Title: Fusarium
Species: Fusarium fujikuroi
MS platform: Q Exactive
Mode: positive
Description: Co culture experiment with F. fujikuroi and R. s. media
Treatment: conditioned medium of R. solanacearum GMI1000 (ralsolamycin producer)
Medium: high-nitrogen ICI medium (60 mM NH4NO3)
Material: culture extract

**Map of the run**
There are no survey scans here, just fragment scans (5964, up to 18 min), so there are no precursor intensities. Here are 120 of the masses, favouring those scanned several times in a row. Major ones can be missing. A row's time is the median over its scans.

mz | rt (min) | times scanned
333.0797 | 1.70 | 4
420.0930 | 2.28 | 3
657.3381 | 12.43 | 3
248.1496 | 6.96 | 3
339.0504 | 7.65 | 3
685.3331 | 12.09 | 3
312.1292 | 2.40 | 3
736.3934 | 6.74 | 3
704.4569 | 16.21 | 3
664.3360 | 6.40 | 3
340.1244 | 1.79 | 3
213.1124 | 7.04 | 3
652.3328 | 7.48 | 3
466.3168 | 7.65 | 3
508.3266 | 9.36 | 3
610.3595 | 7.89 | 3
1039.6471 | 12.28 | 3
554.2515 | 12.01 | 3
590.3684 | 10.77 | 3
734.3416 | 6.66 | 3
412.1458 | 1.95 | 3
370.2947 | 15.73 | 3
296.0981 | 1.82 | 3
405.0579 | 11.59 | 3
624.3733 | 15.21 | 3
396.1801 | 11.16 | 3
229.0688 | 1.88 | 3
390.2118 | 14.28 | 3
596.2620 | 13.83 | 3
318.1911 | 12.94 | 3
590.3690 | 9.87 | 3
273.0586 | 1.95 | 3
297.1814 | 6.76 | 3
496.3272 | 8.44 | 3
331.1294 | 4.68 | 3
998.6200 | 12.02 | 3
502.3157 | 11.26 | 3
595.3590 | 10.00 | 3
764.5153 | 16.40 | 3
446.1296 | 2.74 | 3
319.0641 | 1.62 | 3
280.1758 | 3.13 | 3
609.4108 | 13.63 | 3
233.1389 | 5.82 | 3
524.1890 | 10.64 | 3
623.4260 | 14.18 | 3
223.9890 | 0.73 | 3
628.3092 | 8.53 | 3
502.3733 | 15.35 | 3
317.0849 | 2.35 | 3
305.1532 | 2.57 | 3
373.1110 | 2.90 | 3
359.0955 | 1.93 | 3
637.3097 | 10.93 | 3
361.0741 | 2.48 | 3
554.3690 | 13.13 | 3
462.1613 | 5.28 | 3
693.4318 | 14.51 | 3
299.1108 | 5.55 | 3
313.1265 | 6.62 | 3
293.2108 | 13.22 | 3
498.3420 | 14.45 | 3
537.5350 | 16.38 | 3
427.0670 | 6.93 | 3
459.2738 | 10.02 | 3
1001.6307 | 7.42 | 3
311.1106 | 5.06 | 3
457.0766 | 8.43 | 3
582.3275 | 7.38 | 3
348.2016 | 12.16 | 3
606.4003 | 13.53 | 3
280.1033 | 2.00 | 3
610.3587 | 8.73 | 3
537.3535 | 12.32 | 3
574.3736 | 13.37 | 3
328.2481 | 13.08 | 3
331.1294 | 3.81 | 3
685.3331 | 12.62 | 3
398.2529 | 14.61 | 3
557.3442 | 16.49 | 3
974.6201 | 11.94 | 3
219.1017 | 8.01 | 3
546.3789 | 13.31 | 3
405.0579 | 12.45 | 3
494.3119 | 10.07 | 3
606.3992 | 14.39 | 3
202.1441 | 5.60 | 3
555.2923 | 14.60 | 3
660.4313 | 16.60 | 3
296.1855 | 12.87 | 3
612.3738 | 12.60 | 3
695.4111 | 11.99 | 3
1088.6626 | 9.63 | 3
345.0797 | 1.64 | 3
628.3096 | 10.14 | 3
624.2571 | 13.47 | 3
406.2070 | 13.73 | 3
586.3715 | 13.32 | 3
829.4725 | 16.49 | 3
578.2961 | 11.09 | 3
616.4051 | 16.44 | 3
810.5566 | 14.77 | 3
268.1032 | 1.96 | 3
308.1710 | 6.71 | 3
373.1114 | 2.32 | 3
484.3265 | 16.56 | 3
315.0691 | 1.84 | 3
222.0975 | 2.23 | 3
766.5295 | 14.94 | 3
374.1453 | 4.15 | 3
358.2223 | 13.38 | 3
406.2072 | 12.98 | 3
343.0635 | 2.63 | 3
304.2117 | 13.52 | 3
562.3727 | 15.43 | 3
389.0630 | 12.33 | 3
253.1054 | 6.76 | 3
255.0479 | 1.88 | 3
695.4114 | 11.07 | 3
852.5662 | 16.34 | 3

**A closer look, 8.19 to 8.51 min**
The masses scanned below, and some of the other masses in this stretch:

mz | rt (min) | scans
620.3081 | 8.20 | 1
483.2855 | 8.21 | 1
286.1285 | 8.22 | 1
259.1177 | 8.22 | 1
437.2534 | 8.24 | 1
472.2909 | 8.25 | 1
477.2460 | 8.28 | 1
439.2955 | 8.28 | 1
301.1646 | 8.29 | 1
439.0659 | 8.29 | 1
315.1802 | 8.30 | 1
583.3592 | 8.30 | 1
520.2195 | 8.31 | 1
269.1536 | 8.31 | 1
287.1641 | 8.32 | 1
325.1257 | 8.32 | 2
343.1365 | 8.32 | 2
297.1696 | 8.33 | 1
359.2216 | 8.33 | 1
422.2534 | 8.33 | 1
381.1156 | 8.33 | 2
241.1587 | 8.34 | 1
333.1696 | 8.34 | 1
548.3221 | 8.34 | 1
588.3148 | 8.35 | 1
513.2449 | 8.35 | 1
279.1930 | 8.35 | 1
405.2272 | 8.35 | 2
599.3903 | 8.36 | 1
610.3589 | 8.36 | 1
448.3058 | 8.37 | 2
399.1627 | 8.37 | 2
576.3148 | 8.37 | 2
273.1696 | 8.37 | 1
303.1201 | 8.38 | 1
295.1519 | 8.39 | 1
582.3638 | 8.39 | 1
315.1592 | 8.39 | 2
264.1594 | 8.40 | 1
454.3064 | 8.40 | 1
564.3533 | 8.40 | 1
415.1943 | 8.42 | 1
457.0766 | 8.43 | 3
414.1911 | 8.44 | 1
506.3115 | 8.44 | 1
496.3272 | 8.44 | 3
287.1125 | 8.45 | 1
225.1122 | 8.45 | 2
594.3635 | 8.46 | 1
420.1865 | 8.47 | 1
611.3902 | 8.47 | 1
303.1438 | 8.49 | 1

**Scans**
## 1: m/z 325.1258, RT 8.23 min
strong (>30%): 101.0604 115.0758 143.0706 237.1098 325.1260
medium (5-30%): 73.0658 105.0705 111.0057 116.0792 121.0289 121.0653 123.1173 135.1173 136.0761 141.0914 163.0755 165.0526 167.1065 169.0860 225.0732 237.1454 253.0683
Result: Likely formula C14H22O7 ([M+Na]+, ion C14H22NaO7+). (p = 0.89).
Peak assignments:
- m/z 325.1260 C14H22NaO7+ precursor
- m/z 253.0683 C10H14NaO6+ loss of C4H8O
- m/z 237.1098 C11H18NaO4+ loss of C3H4O3
- m/z 225.0732 C9H14NaO5+
- m/z 169.0860 C9H13O3+
- m/z 167.1065 C10H15O2+
- m/z 165.0526 C7H10NaO3+
- m/z 163.0755 C10H11O2+
- m/z 141.0914 C8H13O2+
- m/z 135.1173 C10H15+
- m/z 123.1173 C9H15+
- m/z 121.0653 C8H9O+
- m/z 121.0289 C7H5O2+
- m/z 115.0758 C6H11O2+
- m/z 111.0057 C3H4NaO3+
- m/z 105.0705 C8H9+
- m/z 101.0604 C5H9O2+
- m/z 73.0658 C4H9O+

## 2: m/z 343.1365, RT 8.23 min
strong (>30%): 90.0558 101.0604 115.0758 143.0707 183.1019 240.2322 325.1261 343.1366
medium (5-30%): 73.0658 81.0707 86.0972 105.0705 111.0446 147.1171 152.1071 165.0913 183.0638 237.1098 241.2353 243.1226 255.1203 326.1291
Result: Low-mass fragments fit 147.1171 C11H15+, 115.0758 C6H11O2+, 111.0446 C6H7O2+, 105.0705 C8H9+, 101.0604 C5H9O2+, 90.0558 C3H8NO2+, 86.0972 C5H12N+, 81.0707 C6H9+. No confident formula. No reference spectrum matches.

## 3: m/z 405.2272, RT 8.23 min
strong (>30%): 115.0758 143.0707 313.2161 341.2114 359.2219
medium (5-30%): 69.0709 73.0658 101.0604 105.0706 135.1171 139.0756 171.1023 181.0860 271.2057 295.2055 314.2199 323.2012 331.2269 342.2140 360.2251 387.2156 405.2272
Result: Likely formula C23H32O6 ([M+H]+, ion C23H33O6+). (p = 0.89).
Peak assignments:
- m/z 405.2272 C23H33O6+ precursor
- m/z 359.2219 C22H31O4+ loss of CH2O2
- m/z 341.2114 C22H29O3+ loss of CH2O2 + H2O
- m/z 331.2269 C21H31O3+ loss of C2H2O3
- m/z 323.2012 C22H27O2+
- m/z 313.2161 C21H29O2+ loss of C2H4O4
- m/z 295.2055 C21H27O+
- m/z 271.2057 C19H27O+
- m/z 181.0860 C10H13O3+
- m/z 171.1023 C9H15O3+
- m/z 139.0756 C8H11O2+
- m/z 135.1171 C10H15+
- m/z 115.0758 C6H11O2+
- m/z 105.0706 C8H9+
- m/z 101.0604 C5H9O2+
- m/z 73.0658 C4H9O+
- m/z 69.0709 C5H9+

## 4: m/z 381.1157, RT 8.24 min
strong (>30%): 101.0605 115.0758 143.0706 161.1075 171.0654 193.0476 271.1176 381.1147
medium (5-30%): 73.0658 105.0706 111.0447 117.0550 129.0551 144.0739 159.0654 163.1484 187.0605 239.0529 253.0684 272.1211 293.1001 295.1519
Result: Low-mass fragments fit 163.1484 C12H19+, 161.1075 C10H13N2+, 129.0551 C6H9O3+, 117.0550 C5H9O3+, 115.0758 C6H11O2+, 111.0447 C6H7O2+, 105.0706 C8H9+, 101.0605 C5H9O2+. Candidate ion formulas, none certain: C16H22NaO9+ 0.26; C14H17N6O7+ 0.09. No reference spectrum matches.

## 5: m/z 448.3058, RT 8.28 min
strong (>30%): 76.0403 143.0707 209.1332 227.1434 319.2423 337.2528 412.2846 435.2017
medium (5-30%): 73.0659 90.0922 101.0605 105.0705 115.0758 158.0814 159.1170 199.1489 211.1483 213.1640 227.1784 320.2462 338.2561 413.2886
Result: Ion formula C26H42NO5+; adduct and structure open. (p = 1.00). Class: Steroids and steroid derivatives.
Peak assignments:
- m/z 412.2846 C26H38NO3+ loss of 2 H2O
- m/z 337.2528 C24H33O+
- m/z 319.2423 C24H31+
- m/z 227.1434 C16H19O+
- m/z 213.1640 C16H21+
- m/z 211.1483 C16H19+
- m/z 209.1332 C16H17+
- m/z 199.1489 C15H19+
- m/z 159.1170 C12H15+
- m/z 158.0814 C7H12NO3+
- m/z 115.0758 C6H11O2+
- m/z 105.0705 C8H9+
- m/z 101.0605 C5H9O2+
- m/z 90.0922 C4H12NO+
- m/z 76.0403 C2H6NO2+
- m/z 73.0659 C4H9O+

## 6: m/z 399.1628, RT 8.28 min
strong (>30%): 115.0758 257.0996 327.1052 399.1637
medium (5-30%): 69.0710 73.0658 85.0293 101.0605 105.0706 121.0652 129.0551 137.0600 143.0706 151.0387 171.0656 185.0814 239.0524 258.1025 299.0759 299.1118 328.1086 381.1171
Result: Low-mass fragments fit 129.0551 C6H9O3+, 121.0652 C8H9O+, 115.0758 C6H11O2+, 105.0706 C8H9+, 101.0605 C5H9O2+, 85.0293 C4H5O2+. Candidate ion formulas, none certain: C17H28NaO9+ 0.21. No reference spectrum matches.

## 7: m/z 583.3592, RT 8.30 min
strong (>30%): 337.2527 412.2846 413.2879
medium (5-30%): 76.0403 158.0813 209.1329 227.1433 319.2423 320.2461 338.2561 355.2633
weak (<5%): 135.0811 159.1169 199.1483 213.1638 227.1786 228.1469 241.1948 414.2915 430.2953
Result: [M+NH4]+ of C30H47NO9; best candidate, uncertain: CC(CCC(=O)NCC(=O)O)C1CCC2C3C(O)CC4CC(OC(=O)CCC(=O)O)CCC4(C)C3CC(O)C12C. (p = 0.57).
Peak assignments:
- m/z 412.2846 C23H40O6+•
- m/z 355.2633 C24H35O2+
- m/z 319.2423 C24H31+
- m/z 227.1433 C16H19O+
- m/z 213.1638 C16H21+
- m/z 209.1329 C16H17+
- m/z 158.0813 C7H12NO3+
- m/z 135.0811 C9H11O+
- m/z 76.0403 C2H6NO2+
Possible structures for C30H47NO9 [M+NH4]+ (probability):
- CC(CCC(=O)NCC(=O)O)C1CCC2C3C(O)CC4CC(OC(=O)CCC(=O)O)CCC4(C)C3CC(O)C12C, p=0.57
- CC(CCC(=O)NCC(=O)O)C1CCC2C3C(O)CC4CC(O)CCC4(C)C3CC(OC(=O)CCC(=O)O)C12C (in silico), p=0.03
- none of these, p=0.40

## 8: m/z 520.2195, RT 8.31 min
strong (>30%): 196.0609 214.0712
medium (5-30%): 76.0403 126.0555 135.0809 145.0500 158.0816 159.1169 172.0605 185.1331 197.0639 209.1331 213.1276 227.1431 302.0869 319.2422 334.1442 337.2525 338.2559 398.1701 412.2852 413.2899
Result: Low-mass fragments fit 159.1169 C12H15+, 158.0816 C7H12NO3+, 135.0809 C9H11O+, 126.0555 C6H8NO2+. No confident formula. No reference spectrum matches.

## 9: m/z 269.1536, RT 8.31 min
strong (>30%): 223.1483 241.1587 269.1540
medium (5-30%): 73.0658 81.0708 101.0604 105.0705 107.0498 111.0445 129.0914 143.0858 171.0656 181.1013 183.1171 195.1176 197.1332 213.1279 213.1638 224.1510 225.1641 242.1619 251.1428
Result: Ion formula C18H21O2+; adduct and structure open. (p = 0.95).
Peak assignments:
- m/z 269.1540 C18H21O2+ precursor
- m/z 241.1587 C17H21O+ loss of CO
- m/z 225.1641 C17H21+ loss of CO2
- m/z 223.1483 C17H19+ loss of CH2O2
- m/z 213.1638 C16H21+ loss of C2O2
- m/z 213.1279 C15H17O+ loss of C3H4O
- m/z 197.1332 C15H17+ loss of C3H4O2
- m/z 195.1176 C15H15+ loss of C3H6O2
- m/z 183.1171 C14H15+ loss of C4H6O2
- m/z 181.1013 C14H13+ loss of C4H8O2
- m/z 143.0858 C11H11+
- m/z 129.0914 C7H13O2+
- m/z 111.0445 C6H7O2+
- m/z 107.0498 C7H7O+
- m/z 105.0705 C8H9+
- m/z 101.0604 C5H9O2+
- m/z 81.0708 C6H9+
- m/z 73.0658 C4H9O+

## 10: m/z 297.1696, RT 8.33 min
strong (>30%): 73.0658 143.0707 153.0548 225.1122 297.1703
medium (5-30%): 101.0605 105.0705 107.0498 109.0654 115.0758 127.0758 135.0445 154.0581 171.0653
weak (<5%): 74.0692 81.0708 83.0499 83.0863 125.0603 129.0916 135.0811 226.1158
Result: Tentative composition C16H25O5+. (p = 0.65).
Peak assignments:
- m/z 297.1703 C16H25O5+ precursor
- m/z 225.1122 C12H17O4+ loss of C4H8O
- m/z 171.0653 C8H11O4+
- m/z 153.0548 C8H9O3+
- m/z 135.0445 C8H7O2+
- m/z 129.0916 C7H13O2+
- m/z 127.0758 C7H11O2+
- m/z 125.0603 C7H9O2+
- m/z 115.0758 C6H11O2+
- m/z 109.0654 C7H9O+
- m/z 107.0498 C7H7O+
- m/z 105.0705 C8H9+
- m/z 101.0605 C5H9O2+
- m/z 73.0658 C4H9O+

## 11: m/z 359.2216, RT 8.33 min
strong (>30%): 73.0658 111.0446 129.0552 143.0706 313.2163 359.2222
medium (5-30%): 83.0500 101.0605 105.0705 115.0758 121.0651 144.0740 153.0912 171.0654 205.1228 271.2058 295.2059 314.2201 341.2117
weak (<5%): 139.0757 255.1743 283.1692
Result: Ion formula C22H31O4+; adduct and structure open. (p = 0.99).
Peak assignments:
- m/z 359.2222 C22H31O4+ precursor
- m/z 341.2117 C22H29O3+ loss of H2O
- m/z 313.2163 C21H29O2+ loss of CH2O2
- m/z 295.2059 C21H27O+ loss of CH2O2 + H2O
- m/z 283.1692 C19H23O2+ loss of C3H8O2
- m/z 271.2058 C19H27O+ loss of C3H4O3
- m/z 255.1743 C18H23O+
- m/z 205.1228 C13H17O2+
- m/z 171.0654 C8H11O4+
- m/z 153.0912 C9H13O2+
- m/z 139.0757 C8H11O2+
- m/z 129.0552 C6H9O3+
- m/z 121.0651 C8H9O+
- m/z 115.0758 C6H11O2+
- m/z 111.0446 C6H7O2+
- m/z 105.0705 C8H9+
- m/z 101.0605 C5H9O2+
- m/z 83.0500 C5H7O+
- m/z 73.0658 C4H9O+

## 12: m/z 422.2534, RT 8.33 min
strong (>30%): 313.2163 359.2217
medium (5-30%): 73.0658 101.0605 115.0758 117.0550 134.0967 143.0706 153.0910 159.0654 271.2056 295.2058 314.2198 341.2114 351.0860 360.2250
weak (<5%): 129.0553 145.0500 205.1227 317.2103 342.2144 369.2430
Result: Comes out with scan 3, and together they fit one molecule, C23H32O6, as [M+H]+ there and [M+NH4]+ here. The ion is then C23H36NO6+.
Peak assignments:
- m/z 359.2217 C22H31O4+ loss of CH5NO2
- m/z 341.2114 C22H29O3+
- m/z 313.2163 C21H29O2+
- m/z 295.2058 C21H27O+
- m/z 271.2056 C19H27O+
- m/z 205.1227 C13H17O2+
- m/z 159.0654 C7H11O4+
- m/z 153.0910 C9H13O2+
- m/z 145.0500 C6H9O4+
- m/z 129.0553 C6H9O3+
- m/z 117.0550 C5H9O3+
- m/z 115.0758 C6H11O2+
- m/z 101.0605 C5H9O2+
- m/z 73.0658 C4H9O+
Possible structures for C23H32O6 [M+NH4]+ (probability):
- CC(C)(CCCc1ccc(CCCc2ccc(CC(C)(C)C(=O)O)o2)o1)C(=O)O, p=0.06
- O=COC1(CCCCc2cc(O)cc(CCCCCC3(C(=O)O)CC3)c2O)CC1, p=0.05
- O=COC1(CCCCc2cc(O)c(O)c(CCCCCC3(C(=O)O)CC3)c2)CC1, p=0.04
- none of these, p=0.85

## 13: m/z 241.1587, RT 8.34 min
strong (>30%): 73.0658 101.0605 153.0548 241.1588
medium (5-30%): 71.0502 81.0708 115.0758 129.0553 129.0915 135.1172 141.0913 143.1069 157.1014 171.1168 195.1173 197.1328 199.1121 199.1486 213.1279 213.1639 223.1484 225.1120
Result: Tentative composition C17H21O+.

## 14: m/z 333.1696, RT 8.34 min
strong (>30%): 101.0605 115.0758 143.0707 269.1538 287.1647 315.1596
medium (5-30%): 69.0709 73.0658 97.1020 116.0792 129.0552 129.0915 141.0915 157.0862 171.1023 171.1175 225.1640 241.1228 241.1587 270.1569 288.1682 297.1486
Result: Ion formula C19H25O5+; adduct and structure open. (p = 1.00). Class: Prenol lipids.
Peak assignments:
- m/z 315.1596 C19H23O4+ loss of H2O
- m/z 297.1486 C19H21O3+ loss of 2 H2O
- m/z 287.1647 C18H23O3+ loss of CH2O2
- m/z 269.1538 C18H21O2+ loss of CH2O2 + H2O
- m/z 241.1587 C17H21O+ loss of C2H4O4
- m/z 241.1228 C16H17O2+ loss of C3H8O3
- m/z 225.1640 C17H21+
- m/z 171.1175 C13H15+
- m/z 171.1023 C9H15O3+
- m/z 157.0862 C8H13O3+
- m/z 141.0915 C8H13O2+
- m/z 129.0915 C7H13O2+
- m/z 129.0552 C6H9O3+
- m/z 115.0758 C6H11O2+
- m/z 101.0605 C5H9O2+
- m/z 97.1020 C7H13+
- m/z 73.0658 C4H9O+
- m/z 69.0709 C5H9+

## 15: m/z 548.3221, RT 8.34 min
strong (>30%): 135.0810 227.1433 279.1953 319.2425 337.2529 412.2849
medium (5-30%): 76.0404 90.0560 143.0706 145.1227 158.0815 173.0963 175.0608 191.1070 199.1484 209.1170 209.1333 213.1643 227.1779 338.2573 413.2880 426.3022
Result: Tentative composition C30H46NO8+. This ion alone may not settle the call. (p = 0.85).
Peak assignments:
- m/z 426.3022 C27H40NO3+
- m/z 412.2849 C26H38NO3+
- m/z 337.2529 C24H33O+
- m/z 319.2425 C24H31+
- m/z 279.1953 C17H27O3+
- m/z 227.1433 C16H19O+
- m/z 213.1643 C16H21+
- m/z 209.1333 C16H17+
- m/z 209.1170 C12H17O3+
- m/z 199.1484 C15H19+
- m/z 191.1070 C12H15O2+
- m/z 175.0608 C7H11O5+
- m/z 173.0963 C12H13O+
- m/z 158.0815 C7H12NO3+
- m/z 145.1227 C8H17O2+
- m/z 135.0810 C9H11O+
- m/z 90.0560 C3H8NO2+
- m/z 76.0404 C2H6NO2+

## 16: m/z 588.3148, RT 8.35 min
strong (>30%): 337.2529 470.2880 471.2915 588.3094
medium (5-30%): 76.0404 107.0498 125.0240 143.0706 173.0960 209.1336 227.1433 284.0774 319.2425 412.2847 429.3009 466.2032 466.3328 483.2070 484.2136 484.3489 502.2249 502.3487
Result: Comes out with scan 7, and together they fit one molecule, C30H47NO9, as [M+NH4]+ there and [M+Na]+ here. From this scan alone: Mass differences fit C6H8O6 to 412.2847. Low-mass fragments fit 125.0240 C6H5O3+, 107.0498 C7H7O+. No confident formula. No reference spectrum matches.

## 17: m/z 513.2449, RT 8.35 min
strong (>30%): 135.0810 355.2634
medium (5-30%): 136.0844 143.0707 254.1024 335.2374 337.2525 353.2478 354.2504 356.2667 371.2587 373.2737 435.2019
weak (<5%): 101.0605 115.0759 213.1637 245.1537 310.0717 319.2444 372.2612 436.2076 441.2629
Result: Low-mass fragments fit 135.0810 C9H11O+. Candidate ion formulas, none certain: C25H41N2O5S2+ 0.18. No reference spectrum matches.

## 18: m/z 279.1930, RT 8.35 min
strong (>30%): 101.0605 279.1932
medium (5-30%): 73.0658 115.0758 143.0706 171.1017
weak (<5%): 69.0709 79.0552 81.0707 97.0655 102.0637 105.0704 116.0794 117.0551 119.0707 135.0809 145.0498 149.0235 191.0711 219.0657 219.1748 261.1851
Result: Tentative composition C15H28NaO3+. (p = 0.53).
Peak assignments:
- m/z 279.1932 C15H28NaO3+ precursor
- m/z 219.1748 C15H23O+
- m/z 171.1017 C9H15O3+
- m/z 135.0809 C9H11O+
- m/z 119.0707 C5H11O3+
- m/z 117.0551 C5H9O3+
- m/z 115.0758 C6H11O2+
- m/z 105.0704 C8H9+
- m/z 101.0605 C5H9O2+
- m/z 97.0655 C6H9O+
- m/z 81.0707 C6H9+
- m/z 79.0552 C6H7+
- m/z 73.0658 C4H9O+
- m/z 69.0709 C5H9+

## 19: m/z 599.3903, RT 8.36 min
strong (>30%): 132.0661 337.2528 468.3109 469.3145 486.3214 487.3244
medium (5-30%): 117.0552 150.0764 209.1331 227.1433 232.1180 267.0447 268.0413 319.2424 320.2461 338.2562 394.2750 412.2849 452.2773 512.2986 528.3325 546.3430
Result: Likely formula C31H51NO9 ([M+NH4]+, ion C31H55N2O9+). (p = 0.90). Class: Steroids and steroid derivatives.
Peak assignments:
- m/z 546.3430 C31H48NO7+ loss of 2 H2O + NH3
- m/z 528.3325 C31H46NO6+
- m/z 512.2986 C27H44O9+•
- m/z 486.3214 C29H44NO5+
- m/z 468.3109 C29H42NO4+
- m/z 452.2773 C25H40O7+•
- m/z 412.2849 C23H40O6+•
- m/z 319.2424 C24H31+
- m/z 232.1180 C10H18NO5+
- m/z 227.1433 C16H19O+
- m/z 209.1331 C16H17+
- m/z 150.0764 C5H12NO4+
- m/z 132.0661 C5H10NO3+
- m/z 117.0552 C5H9O3+
Possible structures for C31H51NO9 [M+NH4]+ (probability):
- CC(=O)OC1CCC2(C)C(C1)CC(O)C1C2CC(O)C2(C)C(C(C)CCC(=O)NCC(=O)OCC(O)CO)CCC12 (in silico), p=0.06
- CC(=O)OC1CC2CC(O)CCC2(C)C2CC(O)C3(C)C(C(C)CCC(=O)NCC(=O)OCC(O)CO)CCC3C12 (in silico), p=0.05
- none of these, p=0.89

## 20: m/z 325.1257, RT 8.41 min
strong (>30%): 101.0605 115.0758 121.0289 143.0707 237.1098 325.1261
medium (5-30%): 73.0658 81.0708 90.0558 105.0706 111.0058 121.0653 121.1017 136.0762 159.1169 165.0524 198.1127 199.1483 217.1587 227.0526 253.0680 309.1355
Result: Likely formula C14H22O7 ([M+Na]+, ion C14H22NaO7+). (p = 0.87).
Peak assignments:
- m/z 325.1261 C14H22NaO7+ precursor
- m/z 253.0680 C10H14NaO6+ loss of C4H8O
- m/z 237.1098 C11H18NaO4+ loss of C3H4O3
- m/z 227.0526 C8H12NaO6+ loss of C6H10O
- m/z 165.0524 C7H10NaO3+
- m/z 159.1169 C12H15+
- m/z 121.1017 C9H13+
- m/z 121.0653 C8H9O+
- m/z 121.0289 C7H5O2+
- m/z 115.0758 C6H11O2+
- m/z 111.0058 C3H4NaO3+
- m/z 105.0706 C8H9+
- m/z 101.0605 C5H9O2+
- m/z 81.0708 C6H9+
- m/z 73.0658 C4H9O+

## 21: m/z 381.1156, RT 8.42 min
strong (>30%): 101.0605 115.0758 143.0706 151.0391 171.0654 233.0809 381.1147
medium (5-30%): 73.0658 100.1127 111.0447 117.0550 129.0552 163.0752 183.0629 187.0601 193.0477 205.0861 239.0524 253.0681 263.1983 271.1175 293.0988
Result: Low-mass fragments fit 129.0552 C6H9O3+, 117.0550 C5H9O3+, 115.0758 C6H11O2+, 111.0447 C6H7O2+, 101.0605 C5H9O2+, 100.1127 C6H14N+. No confident formula. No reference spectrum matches.

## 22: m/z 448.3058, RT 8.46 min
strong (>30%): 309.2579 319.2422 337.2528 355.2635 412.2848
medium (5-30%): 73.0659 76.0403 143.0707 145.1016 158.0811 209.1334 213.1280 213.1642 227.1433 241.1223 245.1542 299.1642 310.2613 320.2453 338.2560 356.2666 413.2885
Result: Likely formula C26H41NO5 ([M+H]+, ion C26H42NO5+). (p = 0.90).
Peak assignments:
- m/z 412.2848 C26H38NO3+ loss of 2 H2O
- m/z 355.2635 C24H35O2+ loss of C2H7NO3
- m/z 337.2528 C24H33O+
- m/z 319.2422 C24H31+
- m/z 309.2579 C23H33+
- m/z 245.1542 C16H21O2+
- m/z 241.1223 C16H17O2+
- m/z 227.1433 C16H19O+
- m/z 213.1642 C16H21+
- m/z 213.1280 C15H17O+
- m/z 209.1334 C16H17+
- m/z 158.0811 C7H12NO3+
- m/z 145.1016 C11H13+
- m/z 76.0403 C2H6NO2+
- m/z 73.0659 C4H9O+
Possible structures for C26H41NO5 [M+H]+ (probability):
- CC(CCC(=O)NCC(=O)O)C1CCC2C3CCC4CC(O)CCC4(C)C3CC(=O)C12C (in silico), p=0.12
- none of these, p=0.88

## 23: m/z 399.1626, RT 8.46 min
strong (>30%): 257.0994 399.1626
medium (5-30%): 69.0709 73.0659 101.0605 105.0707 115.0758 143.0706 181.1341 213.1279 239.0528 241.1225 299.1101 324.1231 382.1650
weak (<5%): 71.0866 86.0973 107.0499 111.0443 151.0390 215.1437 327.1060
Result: Low-mass fragments fit 115.0758 C6H11O2+, 111.0443 C6H7O2+, 107.0499 C7H7O+, 105.0707 C8H9+, 101.0605 C5H9O2+, 86.0973 C5H12N+. No confident formula. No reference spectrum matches.

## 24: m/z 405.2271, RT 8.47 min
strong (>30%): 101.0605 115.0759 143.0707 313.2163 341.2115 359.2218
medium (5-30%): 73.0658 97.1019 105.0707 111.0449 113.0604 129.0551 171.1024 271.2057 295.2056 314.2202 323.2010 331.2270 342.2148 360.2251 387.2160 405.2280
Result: Likely formula C23H32O6 ([M+H]+, ion C23H33O6+). (p = 0.89).
Peak assignments:
- m/z 405.2280 C23H33O6+ precursor
- m/z 359.2218 C22H31O4+ loss of CH2O2
- m/z 341.2115 C22H29O3+ loss of CH2O2 + H2O
- m/z 331.2270 C21H31O3+ loss of C2H2O3
- m/z 323.2010 C22H27O2+
- m/z 313.2163 C21H29O2+ loss of C2H4O4
- m/z 295.2056 C21H27O+
- m/z 271.2057 C19H27O+
- m/z 171.1024 C9H15O3+
- m/z 129.0551 C6H9O3+
- m/z 115.0759 C6H11O2+
- m/z 113.0604 C6H9O2+
- m/z 111.0449 C6H7O2+
- m/z 105.0707 C8H9+
- m/z 101.0605 C5H9O2+
- m/z 97.1019 C7H13+
- m/z 73.0658 C4H9O+

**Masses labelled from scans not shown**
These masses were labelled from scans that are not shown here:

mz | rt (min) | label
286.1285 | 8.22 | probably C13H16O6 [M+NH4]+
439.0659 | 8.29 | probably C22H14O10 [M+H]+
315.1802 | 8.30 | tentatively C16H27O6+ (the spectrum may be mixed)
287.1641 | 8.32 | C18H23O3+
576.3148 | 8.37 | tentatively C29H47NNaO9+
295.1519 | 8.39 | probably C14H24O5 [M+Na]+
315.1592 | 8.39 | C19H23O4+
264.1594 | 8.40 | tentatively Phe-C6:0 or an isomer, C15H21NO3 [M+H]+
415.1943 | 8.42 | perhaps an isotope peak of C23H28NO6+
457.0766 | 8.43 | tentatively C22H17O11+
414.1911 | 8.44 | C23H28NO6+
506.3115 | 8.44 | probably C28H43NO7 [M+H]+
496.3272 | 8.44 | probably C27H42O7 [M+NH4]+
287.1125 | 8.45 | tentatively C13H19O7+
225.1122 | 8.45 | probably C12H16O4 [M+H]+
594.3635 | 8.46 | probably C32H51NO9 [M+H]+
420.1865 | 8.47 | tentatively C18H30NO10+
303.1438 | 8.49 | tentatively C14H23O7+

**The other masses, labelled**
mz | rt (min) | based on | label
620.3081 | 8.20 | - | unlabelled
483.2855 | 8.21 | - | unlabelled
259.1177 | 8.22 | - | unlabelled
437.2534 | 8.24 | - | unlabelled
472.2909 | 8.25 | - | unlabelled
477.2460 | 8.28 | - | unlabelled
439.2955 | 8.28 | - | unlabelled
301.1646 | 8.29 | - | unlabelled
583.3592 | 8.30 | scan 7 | tentatively CC(CCC(=O)NCC(=O)O)C1CCC2C3C(O)CC4CC(OC(=O)CCC(=O)O)CCC4(C)C3CC(O)C12C, C30H47NO9 [M+NH4]+
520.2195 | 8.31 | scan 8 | unlabelled
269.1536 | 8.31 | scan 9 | C18H21O2+
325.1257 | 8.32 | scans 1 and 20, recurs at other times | probably C14H22O7 [M+Na]+ (perhaps background, or a peak's tail)
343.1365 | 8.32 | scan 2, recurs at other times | unlabelled (perhaps background, or a peak's tail)
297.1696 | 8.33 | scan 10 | tentatively C16H25O5+
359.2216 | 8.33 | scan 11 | C22H31O4+
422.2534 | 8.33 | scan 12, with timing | probably [M+NH4]+ of the molecule that gives 405.2272 (C23H32O6)
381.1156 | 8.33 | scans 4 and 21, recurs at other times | unlabelled (perhaps background, or a peak's tail)
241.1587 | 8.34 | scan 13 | tentatively C17H21O+
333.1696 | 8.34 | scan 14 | C19H25O5+
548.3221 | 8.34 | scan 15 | tentatively C30H46NO8+
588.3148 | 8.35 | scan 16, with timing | probably [M+Na]+ of the molecule that gives 583.3592 (C30H47NO9)
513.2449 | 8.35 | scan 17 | unlabelled
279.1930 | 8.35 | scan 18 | tentatively C15H28NaO3+
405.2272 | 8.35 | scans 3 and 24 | probably C23H32O6 [M+H]+
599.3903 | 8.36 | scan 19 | probably C31H51NO9 [M+NH4]+
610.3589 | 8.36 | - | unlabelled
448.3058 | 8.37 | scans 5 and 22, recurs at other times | probably C26H41NO5 [M+H]+ (perhaps background, or a peak's tail)
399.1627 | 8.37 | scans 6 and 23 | unlabelled
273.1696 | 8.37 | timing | probably [M+H]+ of the molecule that gives 295.1519 (C14H24O5)
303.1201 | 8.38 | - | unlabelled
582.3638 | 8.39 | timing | probably [M+H]+ of the molecule that gives 599.3903 (C31H51NO9)
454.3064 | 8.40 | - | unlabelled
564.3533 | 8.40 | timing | probably [M+H-H2O]+ of the molecule that gives 599.3903 (C31H51NO9)
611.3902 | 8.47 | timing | probably [M+NH4]+ of the molecule that gives 594.3635 (C32H51NO9)

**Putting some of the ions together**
- At 8.30 min, 2 masses probably come from one molecule, tentatively CC(CCC(=O)NCC(=O)O)C1CCC2C3C(O)CC4CC(OC(=O)CCC(=O)O)CCC4(C)C3CC(O)C12C (C30H47NO9): 583.3592 [M+NH4]+ and 588.3148 [M+Na]+.
- At 8.35 min, 2 masses probably come from one molecule, C23H32O6: 405.2272 [M+H]+ and 422.2534 [M+NH4]+.
- At 8.36 min, 3 masses probably come from one molecule, C31H51NO9: 599.3903 [M+NH4]+, 582.3638 [M+H]+ and 564.3533 [M+H-H2O]+.
- At 8.39 min, 2 masses probably come from one molecule, C14H24O5: 295.1519 [M+Na]+ and 273.1696 [M+H]+.
- At 8.46 min, 2 masses probably come from one molecule, C32H51NO9: 594.3635 [M+H]+ and 611.3902 [M+NH4]+.